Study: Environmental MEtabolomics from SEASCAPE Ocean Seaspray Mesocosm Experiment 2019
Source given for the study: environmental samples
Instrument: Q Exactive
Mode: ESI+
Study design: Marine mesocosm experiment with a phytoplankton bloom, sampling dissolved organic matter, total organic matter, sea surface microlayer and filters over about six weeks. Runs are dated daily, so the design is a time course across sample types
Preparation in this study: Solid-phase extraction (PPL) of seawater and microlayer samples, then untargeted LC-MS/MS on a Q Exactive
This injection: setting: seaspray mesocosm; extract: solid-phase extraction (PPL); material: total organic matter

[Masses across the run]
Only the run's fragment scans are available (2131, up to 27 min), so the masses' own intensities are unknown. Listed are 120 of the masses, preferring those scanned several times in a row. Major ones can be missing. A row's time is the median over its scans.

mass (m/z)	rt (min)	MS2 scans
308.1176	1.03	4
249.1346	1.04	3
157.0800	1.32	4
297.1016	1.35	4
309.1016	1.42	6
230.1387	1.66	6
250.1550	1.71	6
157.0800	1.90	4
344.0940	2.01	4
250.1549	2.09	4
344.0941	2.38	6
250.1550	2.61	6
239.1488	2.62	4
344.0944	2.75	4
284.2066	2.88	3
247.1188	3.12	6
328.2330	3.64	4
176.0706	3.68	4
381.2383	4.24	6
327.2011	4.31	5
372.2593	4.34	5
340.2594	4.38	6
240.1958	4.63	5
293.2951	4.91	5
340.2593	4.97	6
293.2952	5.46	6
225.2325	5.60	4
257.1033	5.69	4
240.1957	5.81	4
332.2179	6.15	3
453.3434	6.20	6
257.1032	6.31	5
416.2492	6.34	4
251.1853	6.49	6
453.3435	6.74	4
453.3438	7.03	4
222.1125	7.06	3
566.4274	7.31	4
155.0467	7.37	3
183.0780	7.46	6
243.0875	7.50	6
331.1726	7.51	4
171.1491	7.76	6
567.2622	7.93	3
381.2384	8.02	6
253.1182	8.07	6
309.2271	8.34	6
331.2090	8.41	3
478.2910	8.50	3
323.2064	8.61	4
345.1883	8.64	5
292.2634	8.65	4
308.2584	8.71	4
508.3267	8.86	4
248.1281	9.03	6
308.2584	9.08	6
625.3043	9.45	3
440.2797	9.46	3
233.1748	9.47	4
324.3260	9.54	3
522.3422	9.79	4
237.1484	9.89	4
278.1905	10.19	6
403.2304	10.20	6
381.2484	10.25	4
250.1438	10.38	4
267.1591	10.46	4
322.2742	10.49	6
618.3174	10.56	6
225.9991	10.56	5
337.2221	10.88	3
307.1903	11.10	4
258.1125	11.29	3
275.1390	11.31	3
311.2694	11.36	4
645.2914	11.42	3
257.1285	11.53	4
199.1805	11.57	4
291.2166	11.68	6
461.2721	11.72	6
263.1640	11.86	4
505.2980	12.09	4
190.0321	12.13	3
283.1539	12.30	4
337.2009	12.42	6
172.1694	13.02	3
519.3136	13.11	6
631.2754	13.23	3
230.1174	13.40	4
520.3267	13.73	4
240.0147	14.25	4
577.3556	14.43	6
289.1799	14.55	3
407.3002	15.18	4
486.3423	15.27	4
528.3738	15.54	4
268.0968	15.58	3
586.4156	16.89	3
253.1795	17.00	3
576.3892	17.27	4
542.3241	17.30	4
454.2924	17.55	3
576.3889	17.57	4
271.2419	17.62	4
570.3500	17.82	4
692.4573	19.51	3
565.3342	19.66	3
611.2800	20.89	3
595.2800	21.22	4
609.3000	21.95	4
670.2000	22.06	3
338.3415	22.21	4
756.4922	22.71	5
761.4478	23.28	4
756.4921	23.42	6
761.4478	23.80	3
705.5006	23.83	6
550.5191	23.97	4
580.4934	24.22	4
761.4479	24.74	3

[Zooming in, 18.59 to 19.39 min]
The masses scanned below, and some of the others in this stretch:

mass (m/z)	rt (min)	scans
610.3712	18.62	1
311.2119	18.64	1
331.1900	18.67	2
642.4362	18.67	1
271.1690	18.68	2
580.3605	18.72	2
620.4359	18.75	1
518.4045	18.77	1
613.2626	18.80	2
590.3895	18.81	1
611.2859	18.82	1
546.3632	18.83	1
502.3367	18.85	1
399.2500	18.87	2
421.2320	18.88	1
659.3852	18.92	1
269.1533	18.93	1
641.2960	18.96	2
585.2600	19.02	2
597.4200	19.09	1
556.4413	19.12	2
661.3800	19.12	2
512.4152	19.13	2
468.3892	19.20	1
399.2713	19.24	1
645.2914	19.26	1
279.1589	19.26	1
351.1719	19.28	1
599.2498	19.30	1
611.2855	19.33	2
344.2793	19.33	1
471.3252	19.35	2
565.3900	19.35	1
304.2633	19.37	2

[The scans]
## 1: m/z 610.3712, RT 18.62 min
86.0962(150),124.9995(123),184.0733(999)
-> Tentatively the lipid PC 21:1;O2 (C29H56NO10P, [M+H]+). Estimated probability 0.96.
Annotated peaks:
  86.0962 C5H12N+
  124.9995 C2H6O4P+
  184.0733 C5H15NO4P+

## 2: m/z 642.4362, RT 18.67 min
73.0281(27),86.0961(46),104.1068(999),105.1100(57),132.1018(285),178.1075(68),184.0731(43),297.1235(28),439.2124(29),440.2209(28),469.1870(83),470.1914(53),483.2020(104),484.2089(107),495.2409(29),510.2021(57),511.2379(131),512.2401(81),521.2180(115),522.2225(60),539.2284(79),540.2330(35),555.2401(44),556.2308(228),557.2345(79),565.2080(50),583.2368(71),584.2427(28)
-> By mass alone: 132.1018 C6H14NO2+, 104.1068 C5H14NO+. No confident formula. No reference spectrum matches.

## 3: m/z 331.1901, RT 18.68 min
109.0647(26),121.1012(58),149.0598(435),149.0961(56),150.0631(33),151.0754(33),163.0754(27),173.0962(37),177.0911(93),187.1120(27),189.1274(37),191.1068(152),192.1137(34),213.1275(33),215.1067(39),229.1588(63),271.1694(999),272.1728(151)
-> C20H27O4+; most likely C20H26O4 as [M+H]+. No structure assigned. Estimated probability 0.84.
Annotated peaks:
  121.1012 C9H13+
  149.0598 C9H9O2+
  149.0961 C10H13O+
  177.0911 C11H13O2+
  191.1068 C12H15O2+
  229.1588 C16H21O+
  271.1694 C18H23O2+ (loss of C2H4O2)

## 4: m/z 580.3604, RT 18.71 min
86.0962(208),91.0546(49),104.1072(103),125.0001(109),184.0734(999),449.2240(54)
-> C28H55NO9P+; most likely C28H54NO9P as [M+H]+. No structure assigned. Estimated probability 0.93. Likely class: Glycerophospholipids.
Annotated peaks:
  86.0962 C5H12N+
  91.0546 C7H7+
  104.1072 C5H14NO+
  125.0001 C2H6O4P+
  184.0734 C5H15NO4P+

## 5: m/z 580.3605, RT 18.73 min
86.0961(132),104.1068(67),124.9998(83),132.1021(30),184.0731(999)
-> C28H55NO9P+; most likely C28H54NO9P as [M+H]+. No structure assigned. Estimated probability 0.93. Likely class: Glycerophospholipids.
Annotated peaks:
  86.0961 C5H12N+
  104.1068 C5H14NO+
  124.9998 C2H6O4P+
  184.0731 C5H15NO4P+

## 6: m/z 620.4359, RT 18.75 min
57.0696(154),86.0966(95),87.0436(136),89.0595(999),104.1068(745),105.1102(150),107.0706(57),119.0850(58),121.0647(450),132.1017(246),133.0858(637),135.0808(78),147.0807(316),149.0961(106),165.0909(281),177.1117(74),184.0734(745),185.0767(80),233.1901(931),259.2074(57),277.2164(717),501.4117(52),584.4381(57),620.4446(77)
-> By mass alone: 149.0961 C10H13O+, 135.0808 C9H11O+, 133.0858 C6H13O3+, 132.1017 C6H14NO2+, 121.0647 C8H9O+, 119.0850 C9H11+, 107.0706 C4H11O3+, 104.1068 C5H14NO+, 89.0595 C4H9O2+, 87.0436 C4H7O2+, 86.0966 C5H12N+, 57.0696 C4H9+. No confident formula. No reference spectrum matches.

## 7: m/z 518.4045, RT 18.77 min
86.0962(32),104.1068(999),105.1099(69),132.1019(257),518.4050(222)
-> Ion formula probably C28H56NO7+. Estimated probability 0.88.
Annotated peaks:
  104.1068 C5H14NO+
  132.1019 C6H14NO2+
  518.4050 C28H56NO7+ precursor

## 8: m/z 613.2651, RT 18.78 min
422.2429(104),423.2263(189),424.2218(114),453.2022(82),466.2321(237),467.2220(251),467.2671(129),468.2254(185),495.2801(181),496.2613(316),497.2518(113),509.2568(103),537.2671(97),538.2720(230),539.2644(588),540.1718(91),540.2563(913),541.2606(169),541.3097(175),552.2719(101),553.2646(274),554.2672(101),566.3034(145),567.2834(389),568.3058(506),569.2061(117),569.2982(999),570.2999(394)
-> Ion formula probably C34H37N4O7+. This scan alone may not settle the call.

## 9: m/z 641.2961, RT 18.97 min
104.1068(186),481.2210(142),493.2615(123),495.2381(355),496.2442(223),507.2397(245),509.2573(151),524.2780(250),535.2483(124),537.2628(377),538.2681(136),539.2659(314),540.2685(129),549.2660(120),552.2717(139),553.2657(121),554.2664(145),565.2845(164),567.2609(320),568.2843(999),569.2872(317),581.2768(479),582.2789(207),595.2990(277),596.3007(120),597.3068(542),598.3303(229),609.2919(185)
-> C36H41N4O7+; most likely C36H40N4O7 as [M+H]+. No structure assigned. Estimated probability 0.87. Likely class: Tetrapyrroles and derivatives. This scan alone may not settle the call.
Annotated peaks:
  104.1068 C5H14NO+
  481.2210 C28H33O7+
  493.2615 C33H35NO3+•
  496.2442 C27H34N3O6+
  507.2397 C31H31N4O3+
  509.2573 C33H35NO4+•
  539.2659 C32H35N4O4+
  552.2717 C30H38N3O7+ (loss of C6H3N)
  553.2657 C29H37N4O7+ (loss of C7H4)
  567.2609 C33H35N4O5+ (loss of C3H6O2)
  581.2768 C34H37N4O5+ (loss of C2H4O2)
  597.3068 C35H41N4O5+ (loss of CO2)

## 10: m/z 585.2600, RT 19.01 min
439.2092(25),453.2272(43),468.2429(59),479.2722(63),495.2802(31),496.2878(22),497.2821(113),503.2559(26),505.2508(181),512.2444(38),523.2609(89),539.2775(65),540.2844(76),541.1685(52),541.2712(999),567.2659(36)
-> Neutral losses: CO2 to 541.2712. Formula candidates: C24H46N2O10PS+, score 0.28. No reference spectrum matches.

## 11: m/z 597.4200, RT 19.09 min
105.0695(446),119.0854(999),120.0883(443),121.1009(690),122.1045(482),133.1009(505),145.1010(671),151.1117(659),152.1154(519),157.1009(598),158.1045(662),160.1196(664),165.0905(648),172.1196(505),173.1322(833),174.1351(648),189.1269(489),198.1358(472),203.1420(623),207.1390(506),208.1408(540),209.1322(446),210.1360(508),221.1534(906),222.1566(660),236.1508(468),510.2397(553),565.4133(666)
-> Ion formula probably C30H61O11+. Another ion of the same compound would help confirm this. Estimated probability 0.53.
Annotated peaks:
  105.0695 C8H9+
  119.0854 C9H11+
  121.1009 C9H13+
  133.1009 C10H13+
  145.1010 C11H13+
  151.1117 C10H15O+
  157.1009 C12H13+
  165.0905 C10H13O2+
  173.1322 C13H17+
  189.1269 C13H17O+
  203.1420 C14H19O+
  209.1322 C16H17+
  221.1534 C14H21O2+

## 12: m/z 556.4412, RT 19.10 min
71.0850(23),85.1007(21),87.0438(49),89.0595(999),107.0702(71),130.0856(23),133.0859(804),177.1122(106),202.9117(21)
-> Likely Octaethylene glycol monododecyl ether, CCCCCCCCCCCCOCCOCCOCCOCCOCCOCCOCCOCCO or a close isomer (C28H58O9, [M+NH4]+). Estimated probability 0.71. Likely class: Organooxygen compounds.
Annotated peaks:
  87.0438 C4H7O2+
  89.0595 C4H9O2+
  107.0702 C4H11O3+
  133.0859 C6H13O3+
  177.1122 C8H17O4+

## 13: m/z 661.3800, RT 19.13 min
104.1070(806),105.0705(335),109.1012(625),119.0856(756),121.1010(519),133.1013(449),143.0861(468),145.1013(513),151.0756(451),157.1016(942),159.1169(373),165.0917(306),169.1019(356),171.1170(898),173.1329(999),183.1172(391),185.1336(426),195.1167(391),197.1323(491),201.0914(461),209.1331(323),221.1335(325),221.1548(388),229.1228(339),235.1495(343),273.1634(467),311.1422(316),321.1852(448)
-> By mass alone: 173.1329 C13H17+, 171.1170 C13H15+, 159.1169 C12H15+, 157.1016 C12H13+, 151.0756 C9H11O2+, 145.1013 C11H13+, 133.1013 C10H13+, 121.1010 C9H13+, 119.0856 C9H11+, 109.1012 C8H13+, 104.1070 C5H14NO+. No confident formula. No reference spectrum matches.

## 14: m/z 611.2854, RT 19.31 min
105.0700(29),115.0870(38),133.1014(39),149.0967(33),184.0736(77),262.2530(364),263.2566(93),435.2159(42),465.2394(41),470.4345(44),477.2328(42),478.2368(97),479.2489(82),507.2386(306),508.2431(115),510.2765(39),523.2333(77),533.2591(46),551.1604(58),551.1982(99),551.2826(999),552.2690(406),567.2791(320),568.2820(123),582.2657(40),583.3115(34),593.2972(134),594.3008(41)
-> Ion formula probably C36H40FN4O2S+. Estimated probability 0.65.
Candidates for C36H39FN4O2S [M+H]+, with the chance of each:
  C#CC1(O)CCC2C3CCc4cc(Oc5nc(F)nc(-c6c7ccccc7c(SCC)n6CCC)n5)ccc4C3CCC21C: 0.38
  other: 0.62
Annotated peaks:
  262.2530 C18H32N+
  435.2159 C28H32FOS+
  507.2386 C34H34FNS+•
  523.2333 C32H32FN4S+ (loss of C4H8O2)
  533.2591 C35H34FN2O2+ (loss of CH6N2S)
  552.2690 C34H38N3O2S+ (loss of C2H2FN)
  567.2791 C34H39N4O2S+ (loss of C2HF)

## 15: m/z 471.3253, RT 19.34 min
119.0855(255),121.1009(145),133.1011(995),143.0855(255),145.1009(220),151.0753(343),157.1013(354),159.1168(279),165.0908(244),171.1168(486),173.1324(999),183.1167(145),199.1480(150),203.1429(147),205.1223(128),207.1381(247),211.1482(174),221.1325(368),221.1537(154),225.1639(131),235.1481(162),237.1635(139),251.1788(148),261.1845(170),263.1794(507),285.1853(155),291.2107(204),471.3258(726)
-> Formula candidates: C33H43O2+, score 0.87. Assuming C33H43O2+: assigned ions: 291.2107 C22H27+, 285.1853 C19H25O2+, 263.1794 C20H23+, 261.1845 C17H25O2+, 251.1788 C19H23+, 237.1635 C18H21+, 235.1481 C18H19+, 225.1639 C17H21+, 221.1537 C14H21O2+, 221.1325 C17H17+, 211.1482 C16H19+, 207.1381 C13H19O2+, 205.1223 C13H17O2+, 203.1429 C14H19O+, 199.1480 C15H19+, 183.1167 C14H15+, 173.1324 C13H17+, 171.1168 C13H15+, 165.0908 C10H13O2+, 159.1168 C12H15+, 157.1013 C12H13+, 151.0753 C9H11O2+, 145.1009 C11H13+, 143.0855 C11H11+, 133.1011 C10H13+, 121.1009 C9H13+, 119.0855 C9H11+. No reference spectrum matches.

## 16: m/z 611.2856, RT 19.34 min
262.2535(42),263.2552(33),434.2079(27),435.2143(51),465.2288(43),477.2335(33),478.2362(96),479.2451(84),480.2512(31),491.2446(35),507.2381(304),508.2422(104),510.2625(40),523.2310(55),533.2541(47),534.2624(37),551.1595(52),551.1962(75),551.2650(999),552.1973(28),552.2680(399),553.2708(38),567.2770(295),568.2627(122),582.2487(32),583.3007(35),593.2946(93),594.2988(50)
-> Ion formula probably C35H39N4O6+. Estimated probability 0.51.
Annotated peaks:
  465.2288 C29H29N4O2+
  479.2451 C30H31N4O2+
  507.2381 C31H31N4O3+
  533.2541 C33H33N4O3+ (loss of C2H6O3)
  551.2650 C33H35N4O4+ (loss of C2H4O2)

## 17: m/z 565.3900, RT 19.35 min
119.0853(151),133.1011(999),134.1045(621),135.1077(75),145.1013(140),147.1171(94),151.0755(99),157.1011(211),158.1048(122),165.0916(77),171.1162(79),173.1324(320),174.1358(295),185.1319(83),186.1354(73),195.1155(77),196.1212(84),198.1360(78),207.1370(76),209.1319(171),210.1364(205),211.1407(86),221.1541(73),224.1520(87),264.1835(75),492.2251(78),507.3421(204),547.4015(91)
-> By mass alone: 173.1324 C13H17+, 171.1162 C13H15+, 157.1011 C12H13+, 151.0755 C9H11O2+, 147.1171 C11H15+, 145.1013 C11H13+, 133.1011 C10H13+, 119.0853 C9H11+. No confident formula. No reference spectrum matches.

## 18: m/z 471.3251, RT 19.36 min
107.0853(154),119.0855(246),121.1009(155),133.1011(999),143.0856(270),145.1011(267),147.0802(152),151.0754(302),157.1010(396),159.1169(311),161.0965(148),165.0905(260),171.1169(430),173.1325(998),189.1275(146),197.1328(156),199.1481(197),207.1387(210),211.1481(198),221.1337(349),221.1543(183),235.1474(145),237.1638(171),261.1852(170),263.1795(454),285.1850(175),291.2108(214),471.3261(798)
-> Formula candidates: C33H43O2+, score 0.67. Assuming C33H43O2+: assigned ions: 291.2108 C22H27+, 285.1850 C19H25O2+, 263.1795 C20H23+, 261.1852 C17H25O2+, 237.1638 C18H21+, 235.1474 C18H19+, 221.1543 C14H21O2+, 211.1481 C16H19+, 207.1387 C13H19O2+, 199.1481 C15H19+, 197.1328 C15H17+, 189.1275 C13H17O+, 173.1325 C13H17+, 171.1169 C13H15+, 165.0905 C10H13O2+, 161.0965 C11H13O+, 159.1169 C12H15+, 157.1010 C12H13+, 151.0754 C9H11O2+, 147.0802 C10H11O+, 145.1011 C11H13+, 143.0856 C11H11+, 133.1011 C10H13+, 121.1009 C9H13+, 119.0855 C9H11+, 107.0853 C8H11+. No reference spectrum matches.

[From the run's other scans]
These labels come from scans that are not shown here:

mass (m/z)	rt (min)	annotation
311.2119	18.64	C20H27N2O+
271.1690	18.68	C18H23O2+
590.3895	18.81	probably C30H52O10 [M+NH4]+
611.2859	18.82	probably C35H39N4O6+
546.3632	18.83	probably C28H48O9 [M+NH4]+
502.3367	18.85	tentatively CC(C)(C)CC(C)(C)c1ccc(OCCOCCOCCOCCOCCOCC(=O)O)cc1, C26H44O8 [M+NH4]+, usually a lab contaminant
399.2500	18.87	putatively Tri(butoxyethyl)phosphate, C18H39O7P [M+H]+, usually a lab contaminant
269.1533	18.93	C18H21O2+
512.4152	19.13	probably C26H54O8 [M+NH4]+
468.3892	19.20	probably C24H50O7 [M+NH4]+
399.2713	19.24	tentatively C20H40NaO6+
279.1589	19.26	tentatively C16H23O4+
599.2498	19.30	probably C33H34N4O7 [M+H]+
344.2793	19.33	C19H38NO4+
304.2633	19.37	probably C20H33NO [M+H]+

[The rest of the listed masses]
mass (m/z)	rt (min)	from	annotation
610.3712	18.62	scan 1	tentatively PC 21:1;O2, C29H56NO10P [M+H]+
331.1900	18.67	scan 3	probably C20H26O4 [M+H]+
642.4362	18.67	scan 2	no label
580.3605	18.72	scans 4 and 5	probably C28H54NO9P [M+H]+
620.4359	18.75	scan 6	no label
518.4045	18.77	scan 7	tentatively C28H56NO7+
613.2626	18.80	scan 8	tentatively C34H37N4O7+
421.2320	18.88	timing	probably [M+Na]+ of the molecule that gives 399.2500 (putatively Tri(butoxyethyl)phosphate), usually a lab contaminant
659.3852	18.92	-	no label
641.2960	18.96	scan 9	probably C36H40N4O7 [M+H]+
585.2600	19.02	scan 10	no label
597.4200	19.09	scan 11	tentatively C30H61O11+
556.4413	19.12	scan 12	likely Octaethylene glycol monododecyl ether or an isomer, C28H58O9 [M+NH4]+, usually a lab contaminant
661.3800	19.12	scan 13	no label
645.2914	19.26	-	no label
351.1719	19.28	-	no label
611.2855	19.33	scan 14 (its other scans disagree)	tentatively C36H40FN4O2S+
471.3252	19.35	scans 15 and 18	no label
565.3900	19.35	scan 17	no label

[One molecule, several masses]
- At 18.87 min, 2 masses probably come from one molecule, putatively Tri(butoxyethyl)phosphate (C18H39O7P), usually a lab contaminant: 399.2500 [M+H]+ and 421.2320 [M+Na]+.